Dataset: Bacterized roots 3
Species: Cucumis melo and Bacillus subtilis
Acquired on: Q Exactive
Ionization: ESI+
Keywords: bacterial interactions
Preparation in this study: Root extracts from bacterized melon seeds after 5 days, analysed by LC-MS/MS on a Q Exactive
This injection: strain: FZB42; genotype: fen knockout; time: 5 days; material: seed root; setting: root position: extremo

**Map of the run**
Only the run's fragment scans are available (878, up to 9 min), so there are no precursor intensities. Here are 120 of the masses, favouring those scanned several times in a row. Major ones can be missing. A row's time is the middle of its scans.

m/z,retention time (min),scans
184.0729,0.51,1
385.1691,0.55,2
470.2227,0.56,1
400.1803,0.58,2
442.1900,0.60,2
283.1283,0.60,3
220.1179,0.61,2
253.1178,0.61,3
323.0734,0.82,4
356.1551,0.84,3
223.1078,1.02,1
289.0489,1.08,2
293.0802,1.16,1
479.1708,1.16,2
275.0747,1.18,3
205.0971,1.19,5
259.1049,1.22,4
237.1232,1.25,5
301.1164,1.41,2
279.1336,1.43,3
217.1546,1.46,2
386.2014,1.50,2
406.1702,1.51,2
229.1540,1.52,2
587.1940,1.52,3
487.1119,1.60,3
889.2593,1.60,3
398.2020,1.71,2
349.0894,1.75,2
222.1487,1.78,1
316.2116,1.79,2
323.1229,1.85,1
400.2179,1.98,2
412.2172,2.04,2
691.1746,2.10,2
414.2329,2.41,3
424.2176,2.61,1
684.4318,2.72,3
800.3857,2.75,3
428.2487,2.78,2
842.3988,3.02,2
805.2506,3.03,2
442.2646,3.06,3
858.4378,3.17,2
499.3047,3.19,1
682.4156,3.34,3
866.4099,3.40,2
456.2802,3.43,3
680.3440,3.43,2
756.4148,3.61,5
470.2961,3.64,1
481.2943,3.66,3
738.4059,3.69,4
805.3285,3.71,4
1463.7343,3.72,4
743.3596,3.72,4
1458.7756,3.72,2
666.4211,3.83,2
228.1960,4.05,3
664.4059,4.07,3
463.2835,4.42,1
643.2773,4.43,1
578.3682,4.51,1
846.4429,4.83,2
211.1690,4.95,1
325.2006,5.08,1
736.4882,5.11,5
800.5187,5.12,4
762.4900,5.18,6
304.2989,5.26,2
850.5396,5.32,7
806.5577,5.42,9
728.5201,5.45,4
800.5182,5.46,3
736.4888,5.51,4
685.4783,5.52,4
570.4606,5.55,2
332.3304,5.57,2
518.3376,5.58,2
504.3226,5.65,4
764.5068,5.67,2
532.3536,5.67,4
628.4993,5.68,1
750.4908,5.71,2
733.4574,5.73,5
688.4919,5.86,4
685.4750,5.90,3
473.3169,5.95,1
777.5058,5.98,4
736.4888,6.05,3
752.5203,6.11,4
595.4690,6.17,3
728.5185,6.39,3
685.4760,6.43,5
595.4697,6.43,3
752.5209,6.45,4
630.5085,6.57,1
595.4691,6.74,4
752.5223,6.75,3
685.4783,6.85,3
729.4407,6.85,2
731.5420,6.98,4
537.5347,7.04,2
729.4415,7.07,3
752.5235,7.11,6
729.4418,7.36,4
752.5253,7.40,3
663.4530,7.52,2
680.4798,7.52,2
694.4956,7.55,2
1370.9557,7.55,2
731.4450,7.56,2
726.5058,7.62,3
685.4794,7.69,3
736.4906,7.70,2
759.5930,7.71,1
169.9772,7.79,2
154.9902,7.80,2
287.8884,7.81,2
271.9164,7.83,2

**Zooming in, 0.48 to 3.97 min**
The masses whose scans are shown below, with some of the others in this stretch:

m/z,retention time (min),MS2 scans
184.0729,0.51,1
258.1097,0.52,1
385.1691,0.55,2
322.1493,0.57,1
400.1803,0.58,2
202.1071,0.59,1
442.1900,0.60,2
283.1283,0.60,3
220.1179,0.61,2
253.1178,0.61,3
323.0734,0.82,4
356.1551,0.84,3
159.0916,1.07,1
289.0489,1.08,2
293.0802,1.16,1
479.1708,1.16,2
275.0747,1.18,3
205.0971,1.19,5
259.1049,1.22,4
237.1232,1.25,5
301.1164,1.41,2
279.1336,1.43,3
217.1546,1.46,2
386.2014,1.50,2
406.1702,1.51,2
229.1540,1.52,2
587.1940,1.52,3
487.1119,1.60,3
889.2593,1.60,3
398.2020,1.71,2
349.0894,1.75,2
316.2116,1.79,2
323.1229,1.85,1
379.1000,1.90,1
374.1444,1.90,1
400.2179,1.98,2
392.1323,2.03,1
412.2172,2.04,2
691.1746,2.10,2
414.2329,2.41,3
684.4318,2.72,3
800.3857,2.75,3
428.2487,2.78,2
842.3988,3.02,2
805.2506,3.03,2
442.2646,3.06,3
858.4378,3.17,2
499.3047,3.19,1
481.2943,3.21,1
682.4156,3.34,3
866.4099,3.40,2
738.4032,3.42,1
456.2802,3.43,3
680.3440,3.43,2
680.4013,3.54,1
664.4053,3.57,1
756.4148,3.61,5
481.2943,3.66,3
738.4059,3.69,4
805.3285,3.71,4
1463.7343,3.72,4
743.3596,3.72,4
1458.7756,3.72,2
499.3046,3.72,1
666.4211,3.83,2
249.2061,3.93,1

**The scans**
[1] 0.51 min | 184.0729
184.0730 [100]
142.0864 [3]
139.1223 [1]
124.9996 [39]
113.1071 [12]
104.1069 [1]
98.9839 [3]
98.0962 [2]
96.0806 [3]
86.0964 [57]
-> Phosphocholine, C[N+](C)(C)CCOP(=O)([O-])O; C5H15NO4P, [M]+. No standard was run. Confidence 0.94.
Candidates for C5H14NO4P [M]+, with the chance of each:
Phosphocholine, C[N+](C)(C)CCOP(=O)([O-])O (0.94)
other (0.06)
Annotated peaks:
m/z 184.0730 precursor
m/z 124.9996 C2H6O4P+ (loss of C3H9N)
m/z 98.9839 H4O4P+ (loss of C5H11N)
m/z 86.0964 C5H12N+ (loss of H3PO4)

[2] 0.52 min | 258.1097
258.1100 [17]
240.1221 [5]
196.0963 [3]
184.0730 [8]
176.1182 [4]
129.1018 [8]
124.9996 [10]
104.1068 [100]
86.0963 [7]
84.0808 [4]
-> Tentative formulas, best first: C8H21NO6P+, score 0.52; C10H21KNO4+, score 0.16. If C8H21NO6P+: fragments: 184.0730 C5H15NO4P+, 124.9996 C2H6O4P+, 104.1068 C5H14NO+, 86.0963 C5H12N+. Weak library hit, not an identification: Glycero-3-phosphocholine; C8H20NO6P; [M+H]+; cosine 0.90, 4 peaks.

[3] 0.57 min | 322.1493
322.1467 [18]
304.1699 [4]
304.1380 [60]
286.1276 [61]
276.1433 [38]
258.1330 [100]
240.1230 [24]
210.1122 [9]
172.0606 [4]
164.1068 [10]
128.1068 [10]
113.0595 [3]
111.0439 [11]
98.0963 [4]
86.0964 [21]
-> Level 3: related to the [M+H]+ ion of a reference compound, CC(C)(C)C(N)C(=O)OCC(=O)C(O)C(O)C(O)CO, with +CO (+27.9949 Da). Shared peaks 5, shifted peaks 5. Ion C13H24NO8+, neutral C13H23NO8. Treat the relationship as a lead only.
Annotated peaks:
m/z 322.1467 precursor
m/z 304.1380 C13H22NO7+ (loss of H2O)
m/z 286.1276 C13H20NO6+ (loss of 2 H2O)
m/z 276.1433 C12H22NO6+ (loss of CH2O2)
m/z 258.1330 C12H20NO5+ (loss of CH2O2 + H2O)
m/z 240.1230 C12H18NO4+
m/z 210.1122 C11H16NO3+
m/z 164.1068 C10H14NO+
m/z 128.1068 C7H14NO+ (loss of C6H10O7)
m/z 98.0963 C6H12N+
m/z 86.0964 C5H12N+

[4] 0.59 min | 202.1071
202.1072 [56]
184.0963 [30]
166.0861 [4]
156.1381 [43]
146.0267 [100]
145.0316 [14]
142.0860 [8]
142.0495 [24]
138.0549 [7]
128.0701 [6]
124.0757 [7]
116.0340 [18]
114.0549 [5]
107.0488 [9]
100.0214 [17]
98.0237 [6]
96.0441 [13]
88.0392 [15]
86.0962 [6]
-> Ion C9H16NO4+, likely [M+H]+ of C9H15NO4; structure open.

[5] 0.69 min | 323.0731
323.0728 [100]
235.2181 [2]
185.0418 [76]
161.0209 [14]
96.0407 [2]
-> Ion C13H16NaO8+, likely [M+Na]+ of C13H16O8; structure open. Confidence 0.75.
Candidates for C13H16O8 [M+Na]+, with the chance of each:
Benzoic acid + 1O, O-Hex, O=C(O)c1ccccc1OC1OC(CO)C(O)C(O)C1O (0.35)
1-(4-Hydroxybenzoyl)glucose, O=C(OC1OC(CO)C(O)C(O)C1O)c1ccc(O)cc1 (0.12)
O=C(O)c1cccc(OC2OC(CO)C(O)C(O)C2O)c1 (0.08)
glucosyl salicylate, O=C(OC1OC(CO)C(O)C(O)C1O)c1ccccc1O (0.07)
other (0.38)
Annotated peaks:
m/z 323.0728 precursor
m/z 185.0418 C6H10NaO5+ (loss of C7H6O3)
m/z 161.0209 C7H6NaO3+ (loss of C6H10O5)

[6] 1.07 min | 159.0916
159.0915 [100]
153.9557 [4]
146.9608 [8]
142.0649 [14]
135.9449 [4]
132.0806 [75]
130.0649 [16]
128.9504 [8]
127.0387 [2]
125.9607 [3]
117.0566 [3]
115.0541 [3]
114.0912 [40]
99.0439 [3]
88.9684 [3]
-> Ion formula C10H11N2+; adduct and structure open. Confidence 1.00.
Annotated peaks:
m/z 159.0915 precursor
m/z 142.0649 C10H8N+ (loss of NH3)
m/z 132.0806 C9H10N+ (loss of HCN)
m/z 130.0649 C9H8N+ (loss of CH3N)
m/z 115.0541 C9H7+ (loss of CH4N2)

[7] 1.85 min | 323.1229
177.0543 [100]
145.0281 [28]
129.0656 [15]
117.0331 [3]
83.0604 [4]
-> Ion C15H19N2O6+, likely [M+H]+ of C15H18N2O6; structure open. Confidence 0.99. Class: Carboxylic acids and derivatives.
Annotated peaks:
m/z 177.0543 C10H9O3+ (loss of C5H10N2O3)
m/z 145.0281 C9H5O2+ (loss of C6H14N2O4)
m/z 129.0656 C5H9N2O2+ (loss of C10H10O4)

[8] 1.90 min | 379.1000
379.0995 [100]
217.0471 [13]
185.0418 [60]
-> Ion C16H20NaO9+, likely [M+Na]+ of C16H20O9; structure open. Confidence 0.96.
Candidates for C16H20O9 [M+Na]+, with the chance of each:
Feruloyl Hexoside, COc1cc(C=CC(=O)OC2OC(CO)C(O)C(O)C2O)ccc1O (0.13)
COc1cc(C=CC(=O)O)ccc1OC1OC(CO)C(O)C(O)C1O (0.09)
COc1ccc(C=CC(=O)OC2OC(CO)C(O)C(O)C2O)cc1O (0.04)
COc1ccc(C=CC(=O)O)cc1OC1OC(CO)C(O)C(O)C1O (0.04)
other (0.70)
Annotated peaks:
m/z 379.0995 precursor
m/z 217.0471 C10H10NaO4+ (loss of C6H10O5)
m/z 185.0418 C6H10NaO5+ (loss of C10H10O4)

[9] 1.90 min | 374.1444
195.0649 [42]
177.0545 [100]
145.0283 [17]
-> Elutes with scan 8, and the two masses fit one molecule, C16H20O9, as [M+Na]+ there and [M+NH4]+ here. Tentatively COc1cc(C=CC(=O)O)ccc1OC1OC(CO)C(O)C(O)C1O or a related isomer (C16H20O9, [M+NH4]+). Confidence 0.61. Class: Organooxygen compounds.
Annotated peaks:
m/z 195.0649 C10H11O4+ (loss of C6H13NO5)
m/z 177.0545 C10H9O3+ (loss of C6H15NO6)
m/z 145.0283 C9H5O2+

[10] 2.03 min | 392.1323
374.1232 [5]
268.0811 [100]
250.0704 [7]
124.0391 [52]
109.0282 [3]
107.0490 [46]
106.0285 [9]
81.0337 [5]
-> Ion C19H22NO8+, likely [M+H]+ of C19H21NO8; structure open. Confidence 0.99. Class: Organooxygen compounds.
Candidates for C19H21NO8 [M+H]+, with the chance of each:
O=C(OCC1OC(Oc2ccccc2CO)C(O)C(O)C1O)c1cccnc1 (in silico) (0.18)
other (0.82)
Annotated peaks:
m/z 374.1232 C19H20NO7+ (loss of H2O)
m/z 268.0811 C12H14NO6+ (loss of C7H8O2)
m/z 250.0704 C12H12NO5+ (loss of C7H10O3)
m/z 124.0391 C6H6NO2+
m/z 107.0490 C7H7O+
m/z 106.0285 C6H4NO+
m/z 81.0337 C5H5O+

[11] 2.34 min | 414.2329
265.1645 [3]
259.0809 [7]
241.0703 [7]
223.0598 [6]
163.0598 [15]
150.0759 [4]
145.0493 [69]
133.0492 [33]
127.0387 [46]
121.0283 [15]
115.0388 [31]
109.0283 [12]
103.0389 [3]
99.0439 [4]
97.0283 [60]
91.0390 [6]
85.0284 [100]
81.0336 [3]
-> Ion C17H36NO10+, likely [M+NH4]+ of C17H32O10; structure open. Confidence 1.00. Class: Fatty Acyls.
Candidates for C17H32O10 [M+NH4]+, with the chance of each:
hexyl 6-O-pentopyranosylhexopyranoside, CCCCCCOC1OC(COC2OCC(O)C(O)C2O)C(O)C(O)C1O (0.42)
1-Hexanol arabinosylglucoside, CCCCCCOC1OC(COC2OC(CO)C(O)C2O)C(O)C(O)C1O (0.09)
other (0.49)
Annotated peaks:
m/z 223.0598 C11H11O5+
m/z 163.0598 C6H11O5+
m/z 145.0493 C6H9O4+
m/z 133.0492 C5H9O4+
m/z 127.0387 C6H7O3+
m/z 121.0283 C7H5O2+
m/z 115.0388 C5H7O3+
m/z 109.0283 C6H5O2+
m/z 97.0283 C5H5O2+
m/z 91.0390 C3H7O3+
m/z 85.0284 C4H5O2+

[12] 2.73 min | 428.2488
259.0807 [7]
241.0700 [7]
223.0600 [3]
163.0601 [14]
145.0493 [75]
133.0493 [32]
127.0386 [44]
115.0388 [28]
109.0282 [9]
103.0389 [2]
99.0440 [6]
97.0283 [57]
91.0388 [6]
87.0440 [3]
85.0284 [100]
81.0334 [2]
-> Ion C18H38NO10+, likely [M+NH4]+ of C18H34O10; structure open. Confidence 1.00.
Annotated peaks:
m/z 163.0601 C6H11O5+
m/z 145.0493 C6H9O4+
m/z 133.0493 C5H9O4+
m/z 127.0386 C6H7O3+
m/z 115.0388 C5H7O3+
m/z 109.0282 C6H5O2+
m/z 99.0440 C5H7O2+
m/z 97.0283 C5H5O2+
m/z 91.0388 C3H7O3+
m/z 85.0284 C4H5O2+

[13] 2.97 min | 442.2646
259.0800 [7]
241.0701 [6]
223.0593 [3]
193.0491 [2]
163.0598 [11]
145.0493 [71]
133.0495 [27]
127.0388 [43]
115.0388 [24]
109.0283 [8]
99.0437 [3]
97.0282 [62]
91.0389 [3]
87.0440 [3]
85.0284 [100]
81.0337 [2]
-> Neutral formula C19H36O10 ([M+NH4]+); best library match 2-octoxy-6-[[(2S,3R,4S,5R)-3,4,5-trihydroxyoxan-2-yl]oxymethyl]oxane-3,4,5-triol, SMILES CCCCCCCCOC1OC(COC2OCC(O)C(O)C2O)C(O)C(O)C1O. A positional isomer or stereoisomer could give the same spectrum.
Annotated peaks:
m/z 241.0701 C11H13O6+
m/z 223.0593 C11H11O5+
m/z 193.0491 C10H9O4+
m/z 163.0598 C6H11O5+
m/z 145.0493 C6H9O4+
m/z 133.0495 C5H9O4+
m/z 127.0388 C6H7O3+
m/z 115.0388 C5H7O3+
m/z 109.0283 C6H5O2+
m/z 99.0437 C5H7O2+
m/z 97.0282 C5H5O2+
m/z 91.0389 C3H7O3+
m/z 87.0440 C4H7O2+
m/z 85.0284 C4H5O2+
m/z 81.0337 C5H5O+

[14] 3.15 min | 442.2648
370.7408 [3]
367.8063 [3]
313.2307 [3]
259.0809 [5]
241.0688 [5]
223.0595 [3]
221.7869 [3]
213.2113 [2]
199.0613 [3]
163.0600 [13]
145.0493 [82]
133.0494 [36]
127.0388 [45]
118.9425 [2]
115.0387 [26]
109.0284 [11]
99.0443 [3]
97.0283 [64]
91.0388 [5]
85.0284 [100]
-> 2-octoxy-6-[[(2S,3R,4S,5R)-3,4,5-trihydroxyoxan-2-yl]oxymethyl]oxane-3,4,5-triol, C19H36O10, [M+NH4]+, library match (level 2). SMILES CCCCCCCCOC1OC(COC2OCC(O)C(O)C2O)C(O)C(O)C1O No standard was run, so an isomer is possible. (Lipids and lipid-like molecules / Fatty Acyls).
Annotated peaks:
m/z 223.0595 C11H11O5+
m/z 163.0600 C6H11O5+
m/z 145.0493 C6H9O4+
m/z 133.0494 C5H9O4+
m/z 127.0388 C6H7O3+
m/z 115.0387 C5H7O3+
m/z 109.0284 C6H5O2+
m/z 99.0443 C5H7O2+
m/z 97.0283 C5H5O2+
m/z 91.0388 C3H7O3+
m/z 85.0284 C4H5O2+

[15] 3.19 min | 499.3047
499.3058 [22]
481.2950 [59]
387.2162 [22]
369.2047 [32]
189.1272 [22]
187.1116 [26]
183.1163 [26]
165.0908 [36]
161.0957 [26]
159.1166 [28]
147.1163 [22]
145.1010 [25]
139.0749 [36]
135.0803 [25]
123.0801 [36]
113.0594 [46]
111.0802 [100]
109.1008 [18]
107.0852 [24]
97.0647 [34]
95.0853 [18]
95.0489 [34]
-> Ion formula C30H43O6+; adduct and structure open. Confidence 1.00. Class: Steroids and steroid derivatives.
Annotated peaks:
m/z 499.3058 precursor
m/z 481.2950 C30H41O5+ (loss of H2O)
m/z 387.2162 C23H31O5+ (loss of C7H12O)
m/z 369.2047 C23H29O4+ (loss of C7H14O2)
m/z 189.1272 C13H17O+
m/z 187.1116 C13H15O+
m/z 183.1163 C14H15+
m/z 165.0908 C10H13O2+
m/z 161.0957 C11H13O+
m/z 159.1166 C12H15+
m/z 147.1163 C11H15+
m/z 145.1010 C11H13+
m/z 139.0749 C8H11O2+
m/z 135.0803 C9H11O+
m/z 123.0801 C8H11O+
m/z 113.0594 C6H9O2+
m/z 111.0802 C7H11O+
m/z 109.1008 C8H13+
m/z 107.0852 C8H11+
m/z 97.0647 C6H9O+
m/z 95.0853 C7H11+
m/z 95.0489 C6H7O+

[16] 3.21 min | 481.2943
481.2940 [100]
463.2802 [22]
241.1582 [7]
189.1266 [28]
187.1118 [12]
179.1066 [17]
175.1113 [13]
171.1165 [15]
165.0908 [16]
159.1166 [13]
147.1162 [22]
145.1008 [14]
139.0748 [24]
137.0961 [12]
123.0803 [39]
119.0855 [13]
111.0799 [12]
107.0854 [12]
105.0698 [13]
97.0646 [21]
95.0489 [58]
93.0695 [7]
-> Ion formula C30H41O5+; adduct and structure open. Confidence 1.00. Class: Steroids and steroid derivatives. Possibly formed in the source.
Annotated peaks:
m/z 481.2940 precursor
m/z 241.1582 C17H21O+
m/z 189.1266 C13H17O+
m/z 187.1118 C13H15O+
m/z 179.1066 C11H15O2+
m/z 175.1113 C12H15O+
m/z 171.1165 C13H15+
m/z 165.0908 C10H13O2+
m/z 159.1166 C12H15+
m/z 147.1162 C11H15+
m/z 145.1008 C11H13+
m/z 139.0748 C8H11O2+
m/z 137.0961 C9H13O+
m/z 123.0803 C8H11O+
m/z 119.0855 C9H11+
m/z 111.0799 C7H11O+
m/z 107.0854 C8H11+
m/z 105.0698 C8H9+
m/z 97.0646 C6H9O+
m/z 95.0489 C6H7O+
m/z 93.0695 C7H9+

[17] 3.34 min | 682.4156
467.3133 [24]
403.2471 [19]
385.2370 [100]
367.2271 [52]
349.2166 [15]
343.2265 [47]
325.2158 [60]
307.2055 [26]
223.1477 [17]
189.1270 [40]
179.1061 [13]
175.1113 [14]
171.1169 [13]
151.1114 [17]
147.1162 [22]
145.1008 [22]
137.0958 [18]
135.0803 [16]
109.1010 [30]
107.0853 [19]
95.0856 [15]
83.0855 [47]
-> Ion C36H60NO11+, likely [M+NH4]+ of C36H56O11; structure open. Confidence 0.99. Class: Steroids and steroid derivatives.
Annotated peaks:
m/z 403.2471 C24H35O5+
m/z 385.2370 C24H33O4+
m/z 367.2271 C24H31O3+
m/z 349.2166 C24H29O2+
m/z 343.2265 C22H31O3+
m/z 325.2158 C22H29O2+
m/z 307.2055 C22H27O+
m/z 223.1477 C17H19+
m/z 189.1270 C13H17O+
m/z 179.1061 C11H15O2+
m/z 175.1113 C12H15O+
m/z 171.1169 C13H15+
m/z 151.1114 C10H15O+
m/z 147.1162 C11H15+
m/z 145.1008 C11H13+
m/z 137.0958 C9H13O+
m/z 135.0803 C9H11O+
m/z 109.1010 C8H13+
m/z 107.0853 C8H11+
m/z 95.0856 C7H11+
m/z 83.0855 C6H11+

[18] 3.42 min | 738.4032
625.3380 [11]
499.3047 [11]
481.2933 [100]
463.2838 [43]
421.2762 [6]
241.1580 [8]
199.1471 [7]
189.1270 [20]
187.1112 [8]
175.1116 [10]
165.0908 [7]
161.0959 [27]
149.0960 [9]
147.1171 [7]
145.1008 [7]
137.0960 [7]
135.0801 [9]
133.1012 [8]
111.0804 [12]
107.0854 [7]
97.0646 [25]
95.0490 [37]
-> Level 3: C38H56O13 | [M+NH4]+ | Cucurbitacin B 2-O-beta-D-glucoside or isomer | C1(=O)CC2(C)C(C(C)(O)C(=O)C=CC(C)(C)OC(C)=O)C(O)CC2(C)C2CC=C3C(CC(OC4OC(CO)C(O)C(O)C4O)C(=O)C3(C)C)C12C.
Annotated peaks:
m/z 499.3047 C30H43O6+
m/z 481.2933 C30H41O5+
m/z 241.1580 C17H21O+
m/z 189.1270 C13H17O+
m/z 175.1116 C12H15O+
m/z 161.0959 C11H13O+
m/z 111.0804 C7H11O+
m/z 97.0646 C6H9O+
m/z 95.0490 C6H7O+

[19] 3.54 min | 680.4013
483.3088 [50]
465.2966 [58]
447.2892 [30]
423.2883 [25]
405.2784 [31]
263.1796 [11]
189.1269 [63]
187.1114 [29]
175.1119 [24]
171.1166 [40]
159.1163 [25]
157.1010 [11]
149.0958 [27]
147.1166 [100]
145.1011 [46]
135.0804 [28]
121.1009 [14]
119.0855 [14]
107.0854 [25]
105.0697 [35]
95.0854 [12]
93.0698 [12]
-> Ion C36H58NO11+, likely [M+NH4]+ of C36H54O11; structure open. Confidence 0.92.
Annotated peaks:
m/z 483.3088 C30H43O5+ (loss of C6H15NO6)
m/z 423.2883 C28H39O3+
m/z 263.1796 C20H23+
m/z 189.1269 C13H17O+
m/z 187.1114 C13H15O+
m/z 175.1119 C12H15O+
m/z 171.1166 C13H15+
m/z 159.1163 C12H15+
m/z 157.1010 C12H13+
m/z 149.0958 C10H13O+
m/z 147.1166 C11H15+
m/z 145.1011 C11H13+
m/z 135.0804 C9H11O+
m/z 121.1009 C9H13+
m/z 119.0855 C9H11+
m/z 107.0854 C8H11+
m/z 105.0697 C8H9+
m/z 95.0854 C7H11+
m/z 93.0698 C7H9+

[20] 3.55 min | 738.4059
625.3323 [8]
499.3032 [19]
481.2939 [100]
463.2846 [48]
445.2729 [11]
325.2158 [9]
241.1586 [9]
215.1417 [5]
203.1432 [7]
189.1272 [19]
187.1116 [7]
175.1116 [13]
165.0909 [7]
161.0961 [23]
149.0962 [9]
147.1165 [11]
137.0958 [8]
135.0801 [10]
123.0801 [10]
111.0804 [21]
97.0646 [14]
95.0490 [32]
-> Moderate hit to Cucurbitacin B 2-O-beta-D-glucoside, CC(=O)OC(C)(C)C=CC(=O)C(C)(O)C1C(O)CC2(C)C3CC=C4C(CC(OC5OC(CO)C(O)C(O)C5O)C(=O)C4(C)C)C3(C)C(=O)CC12C; C38H56O13 as [M+NH4]+. The formula is firmer than the structure.
Annotated peaks:
m/z 481.2939 C30H41O5+
m/z 325.2158 C22H29O2+
m/z 241.1586 C17H21O+
m/z 215.1417 C15H19O+
m/z 203.1432 C14H19O+
m/z 189.1272 C13H17O+
m/z 187.1116 C13H15O+
m/z 175.1116 C12H15O+
m/z 165.0909 C10H13O2+
m/z 161.0961 C11H13O+
m/z 149.0962 C10H13O+
m/z 147.1165 C11H15+
m/z 137.0958 C9H13O+
m/z 135.0801 C9H11O+
m/z 123.0801 C8H11O+
m/z 111.0804 C7H11O+
m/z 97.0646 C6H9O+
m/z 95.0490 C6H7O+

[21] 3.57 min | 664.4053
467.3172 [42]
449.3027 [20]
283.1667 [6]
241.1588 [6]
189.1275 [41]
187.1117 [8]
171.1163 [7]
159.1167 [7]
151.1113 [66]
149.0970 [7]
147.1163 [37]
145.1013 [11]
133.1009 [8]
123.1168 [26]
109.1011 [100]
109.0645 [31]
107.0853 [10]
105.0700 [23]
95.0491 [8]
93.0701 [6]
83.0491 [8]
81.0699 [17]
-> Ion formula C36H58NO10+; adduct and structure open. Confidence 0.92.
Annotated peaks:
m/z 467.3172 C33H41NO+•
m/z 241.1588 C17H21O+
m/z 189.1275 C13H17O+
m/z 187.1117 C13H15O+
m/z 171.1163 C13H15+
m/z 159.1167 C12H15+
m/z 151.1113 C10H15O+
m/z 147.1163 C11H15+
m/z 145.1013 C11H13+
m/z 133.1009 C10H13+
m/z 123.1168 C9H15+
m/z 109.1011 C8H13+
m/z 109.0645 C7H9O+
m/z 107.0853 C8H11+
m/z 105.0700 C8H9+
m/z 95.0491 C6H7O+
m/z 93.0701 C7H9+
m/z 83.0491 C5H7O+
m/z 81.0699 C6H9+

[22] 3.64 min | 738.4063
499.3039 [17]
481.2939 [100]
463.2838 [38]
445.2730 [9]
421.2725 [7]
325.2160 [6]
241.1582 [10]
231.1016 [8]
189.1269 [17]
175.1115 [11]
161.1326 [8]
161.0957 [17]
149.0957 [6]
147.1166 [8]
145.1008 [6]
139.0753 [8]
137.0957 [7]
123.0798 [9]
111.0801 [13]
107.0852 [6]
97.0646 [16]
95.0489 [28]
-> C38H56O13, seen as [M+NH4]+. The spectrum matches Cucurbitacin B 2-O-beta-D-glucoside, OC(C)(C(=O)C=CC(C)(C)OC(C)=O)C1C(O)CC2(C)C3CC=C4C(CC(OC5OC(CO)C(O)C(O)C5O)C(=O)C4(C)C)C3(C)C(=O)CC12C (MSI level 2). Regioisomers cannot be ruled out by MS2. Class: Lipids and lipid-like molecules > Steroids and steroid derivatives.
Annotated peaks:
m/z 481.2939 C30H41O5+
m/z 421.2725 C28H37O3+
m/z 325.2160 C22H29O2+
m/z 241.1582 C17H21O+
m/z 231.1016 C14H15O3+
m/z 189.1269 C13H17O+
m/z 175.1115 C12H15O+
m/z 161.1326 C12H17+
m/z 161.0957 C11H13O+
m/z 149.0957 C10H13O+
m/z 147.1166 C11H15+
m/z 145.1008 C11H13+
m/z 139.0753 C8H11O2+
m/z 137.0957 C9H13O+
m/z 123.0798 C8H11O+
m/z 111.0801 C7H11O+
m/z 107.0852 C8H11+
m/z 97.0646 C6H9O+
m/z 95.0489 C6H7O+

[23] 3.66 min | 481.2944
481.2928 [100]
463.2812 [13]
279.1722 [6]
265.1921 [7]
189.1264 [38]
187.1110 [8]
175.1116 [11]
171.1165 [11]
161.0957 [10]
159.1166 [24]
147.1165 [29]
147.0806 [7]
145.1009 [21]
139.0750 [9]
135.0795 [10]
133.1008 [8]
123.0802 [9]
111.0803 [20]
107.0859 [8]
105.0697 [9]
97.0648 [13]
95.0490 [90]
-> Ion formula C30H41O5+; adduct and structure open. Confidence 1.00. Class: Steroids and steroid derivatives.
Annotated peaks:
m/z 481.2928 precursor
m/z 189.1264 C13H17O+
m/z 187.1110 C13H15O+
m/z 175.1116 C12H15O+
m/z 171.1165 C13H15+
m/z 161.0957 C11H13O+
m/z 159.1166 C12H15+
m/z 147.1165 C11H15+
m/z 147.0806 C10H11O+
m/z 145.1009 C11H13+
m/z 139.0750 C8H11O2+
m/z 135.0795 C9H11O+
m/z 133.1008 C10H13+
m/z 123.0802 C8H11O+
m/z 111.0803 C7H11O+
m/z 107.0859 C8H11+
m/z 105.0697 C8H9+
m/z 97.0648 C6H9O+
m/z 95.0490 C6H7O+

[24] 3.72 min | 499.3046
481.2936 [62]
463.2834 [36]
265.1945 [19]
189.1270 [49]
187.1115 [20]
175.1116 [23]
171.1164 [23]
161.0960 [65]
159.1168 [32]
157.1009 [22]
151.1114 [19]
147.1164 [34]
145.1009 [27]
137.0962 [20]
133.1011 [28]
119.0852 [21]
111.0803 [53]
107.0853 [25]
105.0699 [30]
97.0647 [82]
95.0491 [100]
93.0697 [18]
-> Ion formula C30H43O6+; adduct and structure open. Confidence 1.00. Class: Steroids and steroid derivatives.
Annotated peaks:
m/z 481.2936 C30H41O5+ (loss of H2O)
m/z 463.2834 C30H39O4+ (loss of 2 H2O)
m/z 265.1945 C20H25+
m/z 189.1270 C13H17O+
m/z 187.1115 C13H15O+
m/z 175.1116 C12H15O+
m/z 171.1164 C13H15+
m/z 161.0960 C11H13O+
m/z 159.1168 C12H15+
m/z 157.1009 C12H13+
m/z 151.1114 C10H15O+
m/z 147.1164 C11H15+
m/z 145.1009 C11H13+
m/z 137.0962 C9H13O+
m/z 133.1011 C10H13+
m/z 119.0852 C9H11+
m/z 111.0803 C7H11O+
m/z 107.0853 C8H11+
m/z 105.0699 C8H9+
m/z 97.0647 C6H9O+
m/z 95.0491 C6H7O+
m/z 93.0697 C7H9+

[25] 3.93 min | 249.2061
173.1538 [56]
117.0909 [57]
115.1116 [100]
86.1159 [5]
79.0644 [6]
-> Ion C13H29O4+, likely [M+H]+ of C13H28O4; structure open. Confidence 0.78. Class: Organooxygen compounds.
Candidates for C13H28O4 [M+H]+, with the chance of each:
Tri(propylene glycol) butyl ether, CCCCOCC(C)OCC(C)OCC(C)O (0.23)
1-[1-(2-butoxypropoxy)propan-2-yloxy]propan-2-ol, CCCCOC(C)COCC(C)OCC(C)O (0.11)
3-[1-[3-(2-methylpropoxy)propoxy]propan-2-yloxy]propan-1-ol, CC(C)COCCCOCC(C)OCCCO (0.05)
2-[2-(2-butoxypropoxy)propoxy]propan-1-ol, CCCCOC(C)COC(C)COC(C)CO (0.04)
other (0.57)
Annotated peaks:
m/z 173.1538 C10H21O2+ (loss of C3H8O2)
m/z 117.0909 C6H13O2+ (loss of C7H16O2)
m/z 115.1116 C7H15O+ (loss of C6H14O3)

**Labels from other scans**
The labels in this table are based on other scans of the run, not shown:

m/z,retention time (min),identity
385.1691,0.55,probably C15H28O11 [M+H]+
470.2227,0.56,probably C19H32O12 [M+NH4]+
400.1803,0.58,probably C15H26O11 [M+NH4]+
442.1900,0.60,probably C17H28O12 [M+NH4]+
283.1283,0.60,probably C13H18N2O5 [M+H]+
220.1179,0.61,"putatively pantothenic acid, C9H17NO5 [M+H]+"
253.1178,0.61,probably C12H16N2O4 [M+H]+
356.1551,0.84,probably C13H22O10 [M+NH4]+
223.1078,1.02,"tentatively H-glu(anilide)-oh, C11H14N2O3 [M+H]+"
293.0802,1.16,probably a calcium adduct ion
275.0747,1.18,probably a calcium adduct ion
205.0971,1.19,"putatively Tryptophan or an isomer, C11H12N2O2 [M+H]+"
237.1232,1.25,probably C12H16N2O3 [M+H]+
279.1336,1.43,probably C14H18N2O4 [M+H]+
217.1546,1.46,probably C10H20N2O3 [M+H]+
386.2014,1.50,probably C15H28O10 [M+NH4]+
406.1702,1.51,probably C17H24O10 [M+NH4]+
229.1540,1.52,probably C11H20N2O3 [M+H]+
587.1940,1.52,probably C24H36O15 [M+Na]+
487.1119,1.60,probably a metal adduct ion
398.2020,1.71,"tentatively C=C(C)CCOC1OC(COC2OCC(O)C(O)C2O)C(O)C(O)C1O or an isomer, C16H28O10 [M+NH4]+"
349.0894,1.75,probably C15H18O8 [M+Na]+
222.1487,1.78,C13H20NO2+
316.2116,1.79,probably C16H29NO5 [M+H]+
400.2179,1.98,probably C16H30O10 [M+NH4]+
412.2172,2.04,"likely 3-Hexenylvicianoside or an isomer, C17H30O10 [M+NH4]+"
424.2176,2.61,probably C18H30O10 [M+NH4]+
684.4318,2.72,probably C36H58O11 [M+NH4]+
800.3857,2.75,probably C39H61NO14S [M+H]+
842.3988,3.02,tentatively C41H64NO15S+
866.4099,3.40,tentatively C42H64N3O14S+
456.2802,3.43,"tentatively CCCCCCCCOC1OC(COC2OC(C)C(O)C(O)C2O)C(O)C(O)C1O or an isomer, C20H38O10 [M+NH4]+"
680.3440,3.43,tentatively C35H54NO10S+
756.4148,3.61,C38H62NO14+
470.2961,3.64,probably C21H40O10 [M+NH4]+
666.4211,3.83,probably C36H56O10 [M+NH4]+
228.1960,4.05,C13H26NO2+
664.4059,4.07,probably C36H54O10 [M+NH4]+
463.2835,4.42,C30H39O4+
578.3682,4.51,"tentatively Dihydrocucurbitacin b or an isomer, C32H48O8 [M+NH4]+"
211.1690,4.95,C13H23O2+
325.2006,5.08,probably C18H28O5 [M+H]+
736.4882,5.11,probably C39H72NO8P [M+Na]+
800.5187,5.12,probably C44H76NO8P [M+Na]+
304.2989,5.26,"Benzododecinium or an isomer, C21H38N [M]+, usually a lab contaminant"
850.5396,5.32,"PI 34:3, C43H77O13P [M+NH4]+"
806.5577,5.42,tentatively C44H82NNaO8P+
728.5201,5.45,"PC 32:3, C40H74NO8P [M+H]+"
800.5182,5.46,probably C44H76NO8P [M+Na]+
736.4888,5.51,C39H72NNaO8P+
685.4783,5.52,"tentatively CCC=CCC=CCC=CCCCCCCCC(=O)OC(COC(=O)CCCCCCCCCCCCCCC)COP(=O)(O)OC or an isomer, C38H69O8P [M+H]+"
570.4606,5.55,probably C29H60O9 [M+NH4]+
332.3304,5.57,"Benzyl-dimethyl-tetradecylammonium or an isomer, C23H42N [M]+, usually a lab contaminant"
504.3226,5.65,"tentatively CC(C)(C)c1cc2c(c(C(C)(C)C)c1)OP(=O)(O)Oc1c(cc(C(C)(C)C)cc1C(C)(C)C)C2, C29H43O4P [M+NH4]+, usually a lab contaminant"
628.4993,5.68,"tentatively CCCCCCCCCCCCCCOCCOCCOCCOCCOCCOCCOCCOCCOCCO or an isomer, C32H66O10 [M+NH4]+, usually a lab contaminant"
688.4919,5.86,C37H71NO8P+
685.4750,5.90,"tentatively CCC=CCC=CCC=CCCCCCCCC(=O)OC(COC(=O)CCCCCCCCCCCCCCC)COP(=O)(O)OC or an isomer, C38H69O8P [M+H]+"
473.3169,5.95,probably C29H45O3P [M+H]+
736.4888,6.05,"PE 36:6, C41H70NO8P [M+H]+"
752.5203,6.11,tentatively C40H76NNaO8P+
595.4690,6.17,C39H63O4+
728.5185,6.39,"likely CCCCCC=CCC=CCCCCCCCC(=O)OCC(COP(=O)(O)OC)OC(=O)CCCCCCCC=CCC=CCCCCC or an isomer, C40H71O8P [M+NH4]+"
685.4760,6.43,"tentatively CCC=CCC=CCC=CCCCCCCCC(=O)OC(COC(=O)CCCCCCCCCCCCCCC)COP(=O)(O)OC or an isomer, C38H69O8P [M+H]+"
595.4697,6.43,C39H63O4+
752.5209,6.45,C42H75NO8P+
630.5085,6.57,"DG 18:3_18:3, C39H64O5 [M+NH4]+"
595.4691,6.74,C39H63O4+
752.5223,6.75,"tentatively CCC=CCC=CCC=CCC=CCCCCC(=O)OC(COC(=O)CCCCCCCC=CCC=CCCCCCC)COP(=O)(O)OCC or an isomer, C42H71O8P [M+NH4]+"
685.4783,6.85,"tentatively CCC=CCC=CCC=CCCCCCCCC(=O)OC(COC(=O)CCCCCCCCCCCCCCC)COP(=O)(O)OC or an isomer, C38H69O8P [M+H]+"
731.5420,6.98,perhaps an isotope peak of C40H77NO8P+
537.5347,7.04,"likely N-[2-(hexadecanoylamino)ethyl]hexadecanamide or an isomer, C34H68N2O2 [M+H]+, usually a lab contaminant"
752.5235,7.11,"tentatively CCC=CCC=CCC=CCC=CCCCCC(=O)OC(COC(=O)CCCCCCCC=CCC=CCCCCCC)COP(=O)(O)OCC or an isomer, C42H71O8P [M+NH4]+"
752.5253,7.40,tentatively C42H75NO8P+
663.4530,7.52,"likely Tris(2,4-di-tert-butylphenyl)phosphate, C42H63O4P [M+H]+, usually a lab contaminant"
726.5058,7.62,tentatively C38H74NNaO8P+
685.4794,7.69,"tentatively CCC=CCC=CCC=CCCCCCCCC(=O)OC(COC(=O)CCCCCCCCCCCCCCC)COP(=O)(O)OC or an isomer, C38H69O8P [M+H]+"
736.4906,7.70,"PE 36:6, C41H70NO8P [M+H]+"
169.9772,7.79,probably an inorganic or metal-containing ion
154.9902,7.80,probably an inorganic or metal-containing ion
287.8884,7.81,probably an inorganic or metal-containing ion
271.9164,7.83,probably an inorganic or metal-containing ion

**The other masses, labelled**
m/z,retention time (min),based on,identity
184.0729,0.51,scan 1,"Phosphocholine, C5H15NO4P [M]+"
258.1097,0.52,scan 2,not assigned
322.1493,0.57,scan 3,probably C13H23NO8 [M+H]+
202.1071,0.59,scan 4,probably C9H15NO4 [M+H]+
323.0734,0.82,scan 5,probably C13H16O8 [M+Na]+
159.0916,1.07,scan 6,C10H11N2+
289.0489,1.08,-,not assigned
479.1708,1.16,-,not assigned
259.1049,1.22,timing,probably [M+Na]+ of the molecule that gives 237.1232 (C12H16N2O3)
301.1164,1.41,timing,probably [M+Na]+ of the molecule that gives 279.1336 (C14H18N2O4)
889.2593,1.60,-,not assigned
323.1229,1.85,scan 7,probably C15H18N2O6 [M+H]+
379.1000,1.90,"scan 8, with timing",probably [M+Na]+ of the molecule that gives 374.1444 (tentatively COc1cc(C=CC(=O)O)ccc1OC1OC(CO)C(O)C(O)C1O or an isomer)
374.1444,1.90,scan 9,"tentatively COc1cc(C=CC(=O)O)ccc1OC1OC(CO)C(O)C(O)C1O or an isomer, C16H20O9 [M+NH4]+"
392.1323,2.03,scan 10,probably C19H21NO8 [M+H]+
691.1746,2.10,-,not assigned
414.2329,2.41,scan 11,probably C17H32O10 [M+NH4]+
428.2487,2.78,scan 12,probably C18H34O10 [M+NH4]+
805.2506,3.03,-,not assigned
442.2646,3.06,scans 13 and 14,"putatively 2-octoxy-6-[[(2S,3R,4S,5R)-3,4,5-trihydroxyoxan-2-yl]oxymethyl]oxane-3,4,5-triol or an isomer, C19H36O10 [M+NH4]+"
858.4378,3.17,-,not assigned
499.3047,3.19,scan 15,C30H43O6+
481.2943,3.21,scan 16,C30H41O5+
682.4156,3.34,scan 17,probably C36H56O11 [M+NH4]+
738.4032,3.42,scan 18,"tentatively Cucurbitacin B 2-O-beta-D-glucoside or an isomer, C38H56O13 [M+NH4]+"
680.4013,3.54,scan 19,probably C36H54O11 [M+NH4]+
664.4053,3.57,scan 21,C36H58NO10+
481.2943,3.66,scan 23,C30H41O5+
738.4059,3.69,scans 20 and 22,"putatively Cucurbitacin B 2-O-beta-D-glucoside or an isomer, C38H56O13 [M+NH4]+"
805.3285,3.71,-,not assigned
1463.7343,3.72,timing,probably [2M+Na]+ of the molecule that gives 738.4059 (putatively Cucurbitacin B 2-O-beta-D-glucoside or an isomer)
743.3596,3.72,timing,probably [M+Na]+ of the molecule that gives 738.4059 (putatively Cucurbitacin B 2-O-beta-D-glucoside or an isomer)
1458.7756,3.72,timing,probably [2M+NH4]+ of the molecule that gives 738.4059 (putatively Cucurbitacin B 2-O-beta-D-glucoside or an isomer)
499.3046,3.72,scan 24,C30H43O6+
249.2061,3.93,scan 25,probably C13H28O4 [M+H]+
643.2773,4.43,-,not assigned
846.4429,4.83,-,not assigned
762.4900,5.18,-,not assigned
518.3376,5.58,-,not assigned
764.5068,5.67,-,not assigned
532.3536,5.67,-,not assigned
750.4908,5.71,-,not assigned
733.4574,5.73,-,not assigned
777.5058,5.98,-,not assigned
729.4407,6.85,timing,probably [M+2Na-H]+ of the molecule that gives 685.4783 (C38H69O8P)
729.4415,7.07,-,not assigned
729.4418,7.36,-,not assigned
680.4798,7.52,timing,"probably [M+NH4]+ of the molecule that gives 663.4530 (likely Tris(2,4-di-tert-butylphenyl)phosphate), usually a lab contaminant"
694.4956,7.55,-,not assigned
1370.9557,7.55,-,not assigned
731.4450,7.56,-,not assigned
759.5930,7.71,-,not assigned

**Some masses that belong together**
- At 1.25 min, 2 masses probably come from one molecule, C12H16N2O3: 237.1232 [M+H]+ and 259.1049 [M+Na]+.
- At 1.43 min, 2 masses probably come from one molecule, C14H18N2O4: 279.1336 [M+H]+ and 301.1164 [M+Na]+.
- At 1.90 min, 2 masses probably come from one molecule, tentatively COc1cc(C=CC(=O)O)ccc1OC1OC(CO)C(O)C(O)C1O or an isomer (C16H20O9): 374.1444 [M+NH4]+ and 379.1000 [M+Na]+.
- At 3.69 min, 4 masses probably come from one molecule, putatively Cucurbitacin B 2-O-beta-D-glucoside or an isomer (C38H56O13): 738.4059 [M+NH4]+, 743.3596 [M+Na]+, 1463.7343 [2M+Na]+ and 1458.7756 [2M+NH4]+.
- At 6.85 min, 2 masses probably come from one molecule, tentatively CCC=CCC=CCC=CCCCCCCCC(=O)OC(COC(=O)CCCCCCCCCCCCCCC)COP(=O)(O)OC or an isomer (C38H69O8P): 685.4783 [M+H]+ and 729.4407 [M+2Na-H]+.
- At 7.52 min, 2 masses probably come from one molecule, likely Tris(2,4-di-tert-butylphenyl)phosphate (C42H63O4P), usually a lab contaminant: 663.4530 [M+H]+ and 680.4798 [M+NH4]+.